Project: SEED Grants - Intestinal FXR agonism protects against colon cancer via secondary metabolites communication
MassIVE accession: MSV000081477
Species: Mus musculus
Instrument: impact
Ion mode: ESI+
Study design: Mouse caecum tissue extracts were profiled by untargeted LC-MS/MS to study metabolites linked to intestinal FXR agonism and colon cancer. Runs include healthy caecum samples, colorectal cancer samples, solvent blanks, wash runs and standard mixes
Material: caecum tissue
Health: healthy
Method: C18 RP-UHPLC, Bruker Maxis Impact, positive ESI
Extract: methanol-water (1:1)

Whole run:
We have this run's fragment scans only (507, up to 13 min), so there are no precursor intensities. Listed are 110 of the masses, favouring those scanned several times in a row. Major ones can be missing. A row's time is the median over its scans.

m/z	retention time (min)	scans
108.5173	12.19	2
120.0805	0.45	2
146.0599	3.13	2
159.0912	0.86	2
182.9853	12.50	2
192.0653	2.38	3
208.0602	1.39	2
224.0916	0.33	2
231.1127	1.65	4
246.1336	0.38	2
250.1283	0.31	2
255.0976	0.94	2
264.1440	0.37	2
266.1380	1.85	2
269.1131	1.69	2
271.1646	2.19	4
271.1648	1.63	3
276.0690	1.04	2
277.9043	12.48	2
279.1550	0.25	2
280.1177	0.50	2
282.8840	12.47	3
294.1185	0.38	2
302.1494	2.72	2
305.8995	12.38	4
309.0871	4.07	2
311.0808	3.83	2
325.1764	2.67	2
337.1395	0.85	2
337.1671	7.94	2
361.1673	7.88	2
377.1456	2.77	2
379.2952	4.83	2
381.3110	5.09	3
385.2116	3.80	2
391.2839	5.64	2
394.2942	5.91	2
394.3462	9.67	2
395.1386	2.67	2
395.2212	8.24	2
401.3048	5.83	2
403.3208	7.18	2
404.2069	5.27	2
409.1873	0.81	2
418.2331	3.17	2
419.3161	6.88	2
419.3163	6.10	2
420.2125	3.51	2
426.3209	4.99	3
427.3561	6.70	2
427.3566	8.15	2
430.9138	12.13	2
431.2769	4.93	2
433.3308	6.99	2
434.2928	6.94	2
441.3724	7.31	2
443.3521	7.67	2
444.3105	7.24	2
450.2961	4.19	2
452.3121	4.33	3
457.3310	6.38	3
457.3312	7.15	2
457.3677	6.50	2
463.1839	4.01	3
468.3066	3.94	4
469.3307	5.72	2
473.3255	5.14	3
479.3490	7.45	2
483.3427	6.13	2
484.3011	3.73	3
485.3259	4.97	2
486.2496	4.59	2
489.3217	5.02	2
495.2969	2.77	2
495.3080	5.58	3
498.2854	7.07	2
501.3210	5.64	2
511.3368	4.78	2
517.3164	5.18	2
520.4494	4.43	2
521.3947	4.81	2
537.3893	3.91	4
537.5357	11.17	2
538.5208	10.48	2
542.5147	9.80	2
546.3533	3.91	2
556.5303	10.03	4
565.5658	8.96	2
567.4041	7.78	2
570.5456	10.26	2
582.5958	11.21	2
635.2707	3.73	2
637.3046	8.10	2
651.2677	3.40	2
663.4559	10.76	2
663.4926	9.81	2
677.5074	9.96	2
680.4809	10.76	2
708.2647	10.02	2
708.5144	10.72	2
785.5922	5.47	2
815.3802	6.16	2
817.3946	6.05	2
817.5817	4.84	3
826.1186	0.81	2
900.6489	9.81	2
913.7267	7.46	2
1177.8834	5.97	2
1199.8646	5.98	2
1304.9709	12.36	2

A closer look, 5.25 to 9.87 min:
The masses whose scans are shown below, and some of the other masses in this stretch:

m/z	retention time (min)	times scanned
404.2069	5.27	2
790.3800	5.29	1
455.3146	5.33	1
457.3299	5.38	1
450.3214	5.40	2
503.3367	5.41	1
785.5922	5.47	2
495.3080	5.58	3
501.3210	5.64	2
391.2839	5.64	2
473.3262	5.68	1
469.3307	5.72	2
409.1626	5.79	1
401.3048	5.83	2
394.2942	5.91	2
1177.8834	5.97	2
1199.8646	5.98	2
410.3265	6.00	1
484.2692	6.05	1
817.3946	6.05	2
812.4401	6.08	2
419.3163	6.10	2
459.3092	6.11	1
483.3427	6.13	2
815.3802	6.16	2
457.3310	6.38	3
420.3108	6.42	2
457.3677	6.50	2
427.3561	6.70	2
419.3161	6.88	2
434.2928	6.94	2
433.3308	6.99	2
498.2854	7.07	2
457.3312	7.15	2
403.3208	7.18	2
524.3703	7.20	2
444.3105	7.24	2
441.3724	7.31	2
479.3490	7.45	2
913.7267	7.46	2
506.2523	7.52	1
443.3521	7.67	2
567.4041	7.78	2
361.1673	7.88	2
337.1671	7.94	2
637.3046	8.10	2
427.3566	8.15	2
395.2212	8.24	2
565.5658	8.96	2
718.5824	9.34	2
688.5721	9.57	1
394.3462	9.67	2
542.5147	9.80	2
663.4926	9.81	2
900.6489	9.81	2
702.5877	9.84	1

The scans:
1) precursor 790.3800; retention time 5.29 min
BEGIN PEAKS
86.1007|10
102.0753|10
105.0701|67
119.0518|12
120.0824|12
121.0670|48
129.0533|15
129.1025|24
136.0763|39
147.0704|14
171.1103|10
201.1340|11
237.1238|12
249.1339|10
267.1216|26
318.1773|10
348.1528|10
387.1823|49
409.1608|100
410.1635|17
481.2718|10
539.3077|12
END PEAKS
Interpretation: Best ion formula, uncertain: C44H56NO12+. This ion alone may not settle the call.

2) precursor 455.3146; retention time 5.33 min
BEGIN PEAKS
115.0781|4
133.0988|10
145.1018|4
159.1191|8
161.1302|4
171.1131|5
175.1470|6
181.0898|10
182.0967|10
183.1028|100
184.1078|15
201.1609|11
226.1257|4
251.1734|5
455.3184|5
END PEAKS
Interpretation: The ion is C29H43O4+. This ion alone may not settle the call.

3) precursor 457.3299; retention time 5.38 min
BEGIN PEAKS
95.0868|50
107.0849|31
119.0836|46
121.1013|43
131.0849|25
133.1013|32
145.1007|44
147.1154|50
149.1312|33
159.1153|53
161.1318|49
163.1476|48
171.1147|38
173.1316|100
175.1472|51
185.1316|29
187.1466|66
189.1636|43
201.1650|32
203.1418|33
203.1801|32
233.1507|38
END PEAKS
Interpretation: C29H45O4+; most likely C29H44O4 as [M+H]+. No structure assigned. Estimated probability 0.83.
Structure candidates for C29H44O4 [M+H]+, most likely first: 30-Norhederagenin, C=C1CCC2(C(=O)O)CCC3(C)C(=CCC4C5(C)CCC(O)C(C)(CO)C5CCC43C)C2C1 0.17; something else 0.83
Peaks: 203.1418 = C14H19O+; 189.1636 = C14H21+; 185.1316 = C14H17+; 175.1472 = C13H19+; 173.1316 = C13H17+; 163.1476 = C12H19+; 161.1318 = C12H17+; 149.1312 = C11H17+; 145.1007 = C11H13+; 133.1013 = C10H13+; 131.0849 = C10H11+; 121.1013 = C9H13+; 107.0849 = C8H11+

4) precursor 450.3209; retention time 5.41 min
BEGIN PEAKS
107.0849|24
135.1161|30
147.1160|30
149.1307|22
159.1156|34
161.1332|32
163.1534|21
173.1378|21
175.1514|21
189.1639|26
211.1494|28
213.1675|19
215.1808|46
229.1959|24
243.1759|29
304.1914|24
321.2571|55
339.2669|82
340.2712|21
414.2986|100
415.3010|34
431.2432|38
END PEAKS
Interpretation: The ion is C26H44NO5+. This scan alone may not settle the call.

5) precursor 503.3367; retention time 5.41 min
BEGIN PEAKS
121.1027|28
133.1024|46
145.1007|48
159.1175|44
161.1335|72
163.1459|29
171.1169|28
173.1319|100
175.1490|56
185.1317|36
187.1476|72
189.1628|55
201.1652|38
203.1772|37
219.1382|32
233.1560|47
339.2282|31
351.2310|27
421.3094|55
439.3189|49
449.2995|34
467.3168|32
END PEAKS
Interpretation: [M+H]+ of C30H46O6; probably ilexgeninA, CC1CCC2(C(=O)O)CCC3(C)C(=CCC4C5(C)CCC(O)C(C)(C(=O)O)C5CCC43C)C2C1(C)O or a near isomer.

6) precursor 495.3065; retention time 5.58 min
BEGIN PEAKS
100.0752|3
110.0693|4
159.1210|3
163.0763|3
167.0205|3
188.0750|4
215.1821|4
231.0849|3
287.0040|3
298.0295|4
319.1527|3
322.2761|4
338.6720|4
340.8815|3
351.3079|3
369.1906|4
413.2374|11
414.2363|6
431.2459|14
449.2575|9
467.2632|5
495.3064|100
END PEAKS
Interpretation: Best ion formula, uncertain: C29H44NaO5+. This ion alone may not settle the call.

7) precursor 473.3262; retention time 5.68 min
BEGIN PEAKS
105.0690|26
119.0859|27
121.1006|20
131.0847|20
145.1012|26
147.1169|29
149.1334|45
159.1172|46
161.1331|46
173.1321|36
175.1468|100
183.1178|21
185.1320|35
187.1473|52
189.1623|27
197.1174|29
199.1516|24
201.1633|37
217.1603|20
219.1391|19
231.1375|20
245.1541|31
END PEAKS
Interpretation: C29H45O5+; most likely C29H44O5 as [M+H]+. No structure assigned. Estimated probability 0.87.
Peaks: 245.1541 = C16H21O2+; 231.1375 = C15H19O2+; 201.1633 = C15H21+; 197.1174 = C11H17O3+; 187.1473 = C14H19+; 185.1320 = C14H17+; 175.1468 = C13H19+; 173.1321 = C13H17+; 161.1331 = C12H17+; 159.1172 = C12H15+; 147.1169 = C11H15+; 145.1012 = C11H13+; 131.0847 = C10H11+; 121.1006 = C9H13+; 119.0859 = C9H11+; 105.0690 = C8H9+

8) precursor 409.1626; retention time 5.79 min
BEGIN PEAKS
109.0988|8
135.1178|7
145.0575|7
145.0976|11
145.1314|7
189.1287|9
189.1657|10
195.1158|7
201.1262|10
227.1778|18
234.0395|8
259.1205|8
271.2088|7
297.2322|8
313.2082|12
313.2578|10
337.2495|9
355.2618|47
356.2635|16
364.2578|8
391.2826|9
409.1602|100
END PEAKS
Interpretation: Best ion formula, uncertain: C22H26NaO6+. This scan alone may not settle the call.

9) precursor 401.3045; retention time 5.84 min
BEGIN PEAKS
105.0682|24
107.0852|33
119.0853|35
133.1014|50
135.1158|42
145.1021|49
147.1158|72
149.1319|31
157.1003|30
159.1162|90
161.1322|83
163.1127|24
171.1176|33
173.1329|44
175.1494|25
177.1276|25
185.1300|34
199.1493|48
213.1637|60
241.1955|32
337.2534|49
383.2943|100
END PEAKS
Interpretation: Tentatively CCOC(=O)CCC(C)C1CCC2C3C(O)C(O)C4CC(O)CCC4(C)C3CCC12C (C26H44O5, [M+H-2H2O]+). Estimated probability 0.55.
Structure candidates, most likely first: CCOC(=O)CCC(C)C1CCC2C3C(O)C(O)C4CC(O)CCC4(C)C3CCC12C as [M+H-2H2O]+ 0.55; CCOC(=O)CCC(C)C1CCC2C3C=CC4=CC(O)CCC4(C)C3CCC12C as [M+H]+ 0.04; something else 0.41
Peaks: 383.2943 = C26H39O2+ loss of H2O; 337.2534 = C24H33O+; 241.1955 = C18H25+; 213.1637 = C16H21+; 177.1276 = C12H17O+; 173.1329 = C13H17+; 161.1322 = C12H17+; 159.1162 = C12H15+; 157.1003 = C12H13+; 149.1319 = C11H17+; 147.1158 = C11H15+; 135.1158 = C10H15+; 133.1014 = C10H13+; 119.0853 = C9H11+; 107.0852 = C8H11+

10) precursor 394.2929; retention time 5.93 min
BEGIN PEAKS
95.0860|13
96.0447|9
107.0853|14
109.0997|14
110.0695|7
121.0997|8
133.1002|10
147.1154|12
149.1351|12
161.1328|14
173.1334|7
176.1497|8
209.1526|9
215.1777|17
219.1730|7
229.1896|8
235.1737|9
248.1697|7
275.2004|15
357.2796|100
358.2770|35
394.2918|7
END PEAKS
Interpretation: Best ion formula, uncertain: C23H40NO4+. This scan alone may not settle the call.

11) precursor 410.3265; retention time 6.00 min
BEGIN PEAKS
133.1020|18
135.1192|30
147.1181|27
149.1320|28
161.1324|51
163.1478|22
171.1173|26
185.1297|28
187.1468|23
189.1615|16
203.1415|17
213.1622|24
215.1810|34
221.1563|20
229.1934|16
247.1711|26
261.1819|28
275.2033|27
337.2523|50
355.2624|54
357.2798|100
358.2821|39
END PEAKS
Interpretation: The ion is C24H44NO4+. This scan alone may not settle the call.

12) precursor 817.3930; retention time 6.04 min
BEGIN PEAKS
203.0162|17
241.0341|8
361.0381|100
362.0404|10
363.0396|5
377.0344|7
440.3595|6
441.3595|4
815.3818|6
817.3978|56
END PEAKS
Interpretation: [M+Na]+ of C41H62O15; a weak lead is Betavulgaroside IV, CC1(C)CCC2(C(=O)O)CCC3(C)C(=CCC4C5(C)CCC(OC6OC(C(=O)O)C(O)C(OC(OCC(=O)O)C(O)C(=O)O)C6O)C(C)(C)C5CCC43C)C2C1 or something close to it. Estimated probability 0.52.
Peaks: 817.3978 = C41H62NaO15+ (precursor); 241.0341 = C10H9O7+; 203.0162 = C5H8NaO7+

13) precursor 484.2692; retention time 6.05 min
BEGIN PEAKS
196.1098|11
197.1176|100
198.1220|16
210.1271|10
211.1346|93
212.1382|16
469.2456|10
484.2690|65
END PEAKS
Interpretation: A weak lead: LPS 15:0, C21H42NO9P, [M+H]+. This scan alone may not settle the call. Estimated probability 0.69.
Peaks: 484.2690 = C21H43NO9P+ (precursor); 211.1346 = C15H17N+•; 210.1271 = C15H16N+; 197.1176 = C11H17O3+; 196.1098 = C7H19NO3P+

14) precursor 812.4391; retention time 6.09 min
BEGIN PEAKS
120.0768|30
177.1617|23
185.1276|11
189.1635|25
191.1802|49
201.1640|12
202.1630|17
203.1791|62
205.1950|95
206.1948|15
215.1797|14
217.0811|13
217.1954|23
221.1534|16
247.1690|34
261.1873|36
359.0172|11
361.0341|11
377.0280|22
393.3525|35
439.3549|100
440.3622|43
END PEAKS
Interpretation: Elutes with scan 12, and together they fit one molecule, C41H62O15, as [M+Na]+ there and [M+NH4]+ here. The ion is then C41H66NO15+.
Structure candidates for C41H62O15 [M+NH4]+, most likely first: Betavulgaroside IV, CC1(C)CCC2(C(=O)O)CCC3(C)C(=CCC4C5(C)CCC(OC6OC(C(=O)O)C(O)C(OC(OCC(=O)O)C(O)C(=O)O)C6O)C(C)(C)C5CCC43C)C2C1 0.48; CC1C(OC2OC(C(=O)O)C(O)C(O)C2OC2OC(C(=O)O)C(O)C(O)C2O)CCC2(C)C1CCC1(C)C2CC=C2C3CC(C)(C(=O)O)CCC3(C)CCC21C 0.09; something else 0.43
Peaks: 440.3622 = C30H48O2+•; 439.3549 = C30H47O2+; 393.3525 = C29H45+; 247.1690 = C16H23O2+; 221.1534 = C14H21O2+; 217.1954 = C16H25+; 215.1797 = C16H23+; 205.1950 = C15H25+; 203.1791 = C15H23+; 201.1640 = C15H21+; 189.1635 = C14H21+

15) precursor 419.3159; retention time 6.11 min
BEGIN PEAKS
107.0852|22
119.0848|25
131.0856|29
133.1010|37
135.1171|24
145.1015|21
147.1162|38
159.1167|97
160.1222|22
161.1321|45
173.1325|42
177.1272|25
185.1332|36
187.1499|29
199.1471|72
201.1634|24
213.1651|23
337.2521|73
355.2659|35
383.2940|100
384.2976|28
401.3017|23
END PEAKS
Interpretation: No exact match. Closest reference: Muricholic acid, CC(CCC(=O)O)C1CCC2C3C(O)C(O)C4CC(O)CCC4(C)C3CCC12C ([M+H-H2O]+ 391.2843), shifted by +28.0313 (+C2H4). That gives C26H43O4+. The scaffold is a hypothesis.
Peaks: 383.2940 = C26H39O2+ loss of 2 H2O; 337.2521 = C24H33O+; 201.1634 = C15H21+; 199.1471 = C15H19+; 177.1272 = C12H17O+; 173.1325 = C13H17+; 161.1321 = C12H17+; 159.1167 = C12H15+; 147.1162 = C11H15+; 145.1015 = C11H13+; 135.1171 = C10H15+; 133.1010 = C10H13+; 131.0856 = C10H11+; 119.0848 = C9H11+; 107.0852 = C8H11+

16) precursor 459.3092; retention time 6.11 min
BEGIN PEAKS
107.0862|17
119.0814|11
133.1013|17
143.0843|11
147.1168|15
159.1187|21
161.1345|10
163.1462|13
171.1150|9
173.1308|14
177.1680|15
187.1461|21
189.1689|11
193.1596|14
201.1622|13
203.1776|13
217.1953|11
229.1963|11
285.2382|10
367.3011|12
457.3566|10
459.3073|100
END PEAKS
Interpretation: Best ion formula, uncertain: C28H43O5+.

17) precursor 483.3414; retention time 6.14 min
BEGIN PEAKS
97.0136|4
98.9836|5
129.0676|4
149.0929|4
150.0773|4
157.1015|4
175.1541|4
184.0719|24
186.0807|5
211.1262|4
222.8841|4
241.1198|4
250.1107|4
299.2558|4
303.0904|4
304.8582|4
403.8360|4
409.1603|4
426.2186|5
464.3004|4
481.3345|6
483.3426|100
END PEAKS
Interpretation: Low-mass fragments fit 157.1015 C12H13+, 150.0773 C6H8N5+. No confident formula. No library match.

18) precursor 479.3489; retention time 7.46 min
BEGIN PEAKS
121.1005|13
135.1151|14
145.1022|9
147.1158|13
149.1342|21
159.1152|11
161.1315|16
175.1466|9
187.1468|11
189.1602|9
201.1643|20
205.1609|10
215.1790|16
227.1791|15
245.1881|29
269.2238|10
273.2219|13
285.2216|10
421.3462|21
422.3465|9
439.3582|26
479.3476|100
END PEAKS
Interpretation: Best ion formula, uncertain: C30H48NaO3+. This scan alone may not settle the call. Estimated probability 0.77.
Peaks: 479.3476 = C30H48NaO3+ (precursor); 439.3582 = C30H47O2+ loss of HNaO; 421.3462 = C30H45O+; 285.2216 = C20H29O+; 273.2219 = C19H29O+; 245.1881 = C15H26NaO+; 227.1791 = C17H23+; 215.1790 = C16H23+; 201.1643 = C15H21+; 187.1468 = C14H19+; 161.1315 = C12H17+; 147.1158 = C11H15+; 121.1005 = C9H13+

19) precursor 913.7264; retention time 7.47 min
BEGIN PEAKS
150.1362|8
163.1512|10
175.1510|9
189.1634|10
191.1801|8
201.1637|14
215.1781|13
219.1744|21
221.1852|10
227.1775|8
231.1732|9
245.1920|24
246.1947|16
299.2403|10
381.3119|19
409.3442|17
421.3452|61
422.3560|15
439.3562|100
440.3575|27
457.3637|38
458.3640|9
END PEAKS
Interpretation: Best ion formula, uncertain: C60H97O6+. This scan alone may not settle the call. Estimated probability 0.85.
Peaks: 439.3562 = C30H47O2+; 421.3452 = C30H45O+; 409.3442 = C29H45O+; 231.1732 = C16H23O+; 219.1744 = C15H23O+; 215.1781 = C16H23+; 201.1637 = C15H21+; 189.1634 = C14H21+

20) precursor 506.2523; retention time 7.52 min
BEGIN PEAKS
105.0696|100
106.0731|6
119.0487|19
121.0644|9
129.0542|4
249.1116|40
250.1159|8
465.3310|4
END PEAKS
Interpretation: [M+NH4]+ of C30H32O6; a weak lead is Cc1ccc(C2OCC(C3OC(c4ccc(C)cc4)OC4COC(c5ccc(C)cc5)OC43)O2)cc1 or something close to it. Estimated probability 0.51.
Structure candidates for C30H32O6 [M+NH4]+, most likely first: Cc1ccc(C2OCC(C3OC(c4ccc(C)cc4)OC4COC(c5ccc(C)cc5)OC43)O2)cc1 0.19; something else 0.81
Peaks: 249.1116 = C14H17O4+; 129.0542 = C6H9O3+; 121.0644 = C8H9O+; 119.0487 = C8H7O+; 105.0696 = C8H9+

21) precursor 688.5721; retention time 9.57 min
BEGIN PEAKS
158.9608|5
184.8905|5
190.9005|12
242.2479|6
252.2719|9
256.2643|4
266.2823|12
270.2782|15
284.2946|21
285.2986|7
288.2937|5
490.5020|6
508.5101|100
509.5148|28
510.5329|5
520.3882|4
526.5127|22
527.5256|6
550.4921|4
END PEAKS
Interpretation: C39H78NO8+; most likely C39H77NO8 as [M+H]+. No structure assigned. Estimated probability 0.92.
Peaks: 508.5101 = C33H66NO2+; 284.2946 = C18H38NO+; 270.2782 = C17H36NO+; 242.2479 = C15H32NO+

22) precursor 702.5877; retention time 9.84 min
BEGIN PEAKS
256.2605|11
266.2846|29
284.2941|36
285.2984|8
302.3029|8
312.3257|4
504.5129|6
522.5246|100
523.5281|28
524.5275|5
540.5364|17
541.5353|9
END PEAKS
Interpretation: Level 3: C40H79NO8 | [M+H]+ | HexCer 34:0;O2 or isomer. Only the total of carbons and double bonds is known.
Peaks: 540.5364 = C34H70NO3+; 522.5246 = C34H68NO2+; 504.5129 = C34H66NO+; 284.2941 = C18H38NO+; 266.2846 = C18H36N+

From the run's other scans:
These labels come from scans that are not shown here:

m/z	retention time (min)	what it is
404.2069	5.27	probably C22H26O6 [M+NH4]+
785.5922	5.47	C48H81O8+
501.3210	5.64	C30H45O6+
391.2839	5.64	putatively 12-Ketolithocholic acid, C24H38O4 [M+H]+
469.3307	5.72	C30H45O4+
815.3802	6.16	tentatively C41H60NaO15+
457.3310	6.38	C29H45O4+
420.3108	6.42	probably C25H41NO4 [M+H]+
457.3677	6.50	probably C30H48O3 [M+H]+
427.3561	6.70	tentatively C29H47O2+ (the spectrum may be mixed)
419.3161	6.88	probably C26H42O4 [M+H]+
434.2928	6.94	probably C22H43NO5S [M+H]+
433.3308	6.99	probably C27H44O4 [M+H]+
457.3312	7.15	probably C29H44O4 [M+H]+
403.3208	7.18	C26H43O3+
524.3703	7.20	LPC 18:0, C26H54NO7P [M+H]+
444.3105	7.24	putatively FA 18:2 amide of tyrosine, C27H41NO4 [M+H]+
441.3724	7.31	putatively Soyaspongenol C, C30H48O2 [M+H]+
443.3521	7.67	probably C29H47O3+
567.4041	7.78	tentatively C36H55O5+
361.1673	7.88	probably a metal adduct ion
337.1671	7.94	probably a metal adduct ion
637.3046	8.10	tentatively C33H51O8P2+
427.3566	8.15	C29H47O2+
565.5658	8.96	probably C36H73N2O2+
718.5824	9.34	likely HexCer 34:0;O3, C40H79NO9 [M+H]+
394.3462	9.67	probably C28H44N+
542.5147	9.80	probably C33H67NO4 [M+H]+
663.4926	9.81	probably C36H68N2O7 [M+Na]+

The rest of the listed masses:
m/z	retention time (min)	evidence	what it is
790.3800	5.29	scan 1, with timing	probably [2M+NH4]+ of the molecule that gives 404.2069 (C22H26O6)
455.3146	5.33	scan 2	probably C29H43O4+
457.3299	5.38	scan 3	probably C29H44O4 [M+H]+
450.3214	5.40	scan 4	probably C26H44NO5+
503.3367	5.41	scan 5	likely ilexgeninA or an isomer, C30H46O6 [M+H]+
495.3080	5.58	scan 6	tentatively C29H44NaO5+
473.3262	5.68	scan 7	probably C29H44O5 [M+H]+
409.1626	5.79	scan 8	tentatively C22H26NaO6+
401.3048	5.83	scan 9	tentatively CCOC(=O)CCC(C)C1CCC2C3C(O)C(O)C4CC(O)CCC4(C)C3CCC12C, C26H44O5 [M+H-2H2O]+
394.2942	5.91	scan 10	tentatively C23H40NO4+
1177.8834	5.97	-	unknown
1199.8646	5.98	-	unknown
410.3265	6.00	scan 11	probably C24H44NO4+
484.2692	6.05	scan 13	tentatively LPS 15:0, C21H42NO9P [M+H]+
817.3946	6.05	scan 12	tentatively Betavulgaroside IV or an isomer, C41H62O15 [M+Na]+
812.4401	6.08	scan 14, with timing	probably [M+NH4]+ of the molecule that gives 817.3946 (tentatively Betavulgaroside IV or an isomer)
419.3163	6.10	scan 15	C26H43O4+
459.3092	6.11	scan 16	tentatively C28H43O5+
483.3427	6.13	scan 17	unknown
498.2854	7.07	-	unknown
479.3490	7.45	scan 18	tentatively C30H48NaO3+
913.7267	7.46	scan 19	tentatively C60H97O6+
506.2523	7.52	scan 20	tentatively Cc1ccc(C2OCC(C3OC(c4ccc(C)cc4)OC4COC(c5ccc(C)cc5)OC43)O2)cc1 or an isomer, C30H32O6 [M+NH4]+, usually a lab contaminant
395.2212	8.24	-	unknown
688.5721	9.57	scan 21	probably C39H77NO8 [M+H]+
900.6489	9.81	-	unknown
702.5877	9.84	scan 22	tentatively HexCer 34:0;O2 or an isomer, C40H79NO8 [M+H]+

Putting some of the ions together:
- At 5.27 min, 2 masses probably come from one molecule, C22H26O6: 404.2069 [M+NH4]+ and 790.3800 [2M+NH4]+.
- At 6.05 min, 2 masses probably come from one molecule, tentatively Betavulgaroside IV or an isomer (C41H62O15): 817.3946 [M+Na]+ and 812.4401 [M+NH4]+.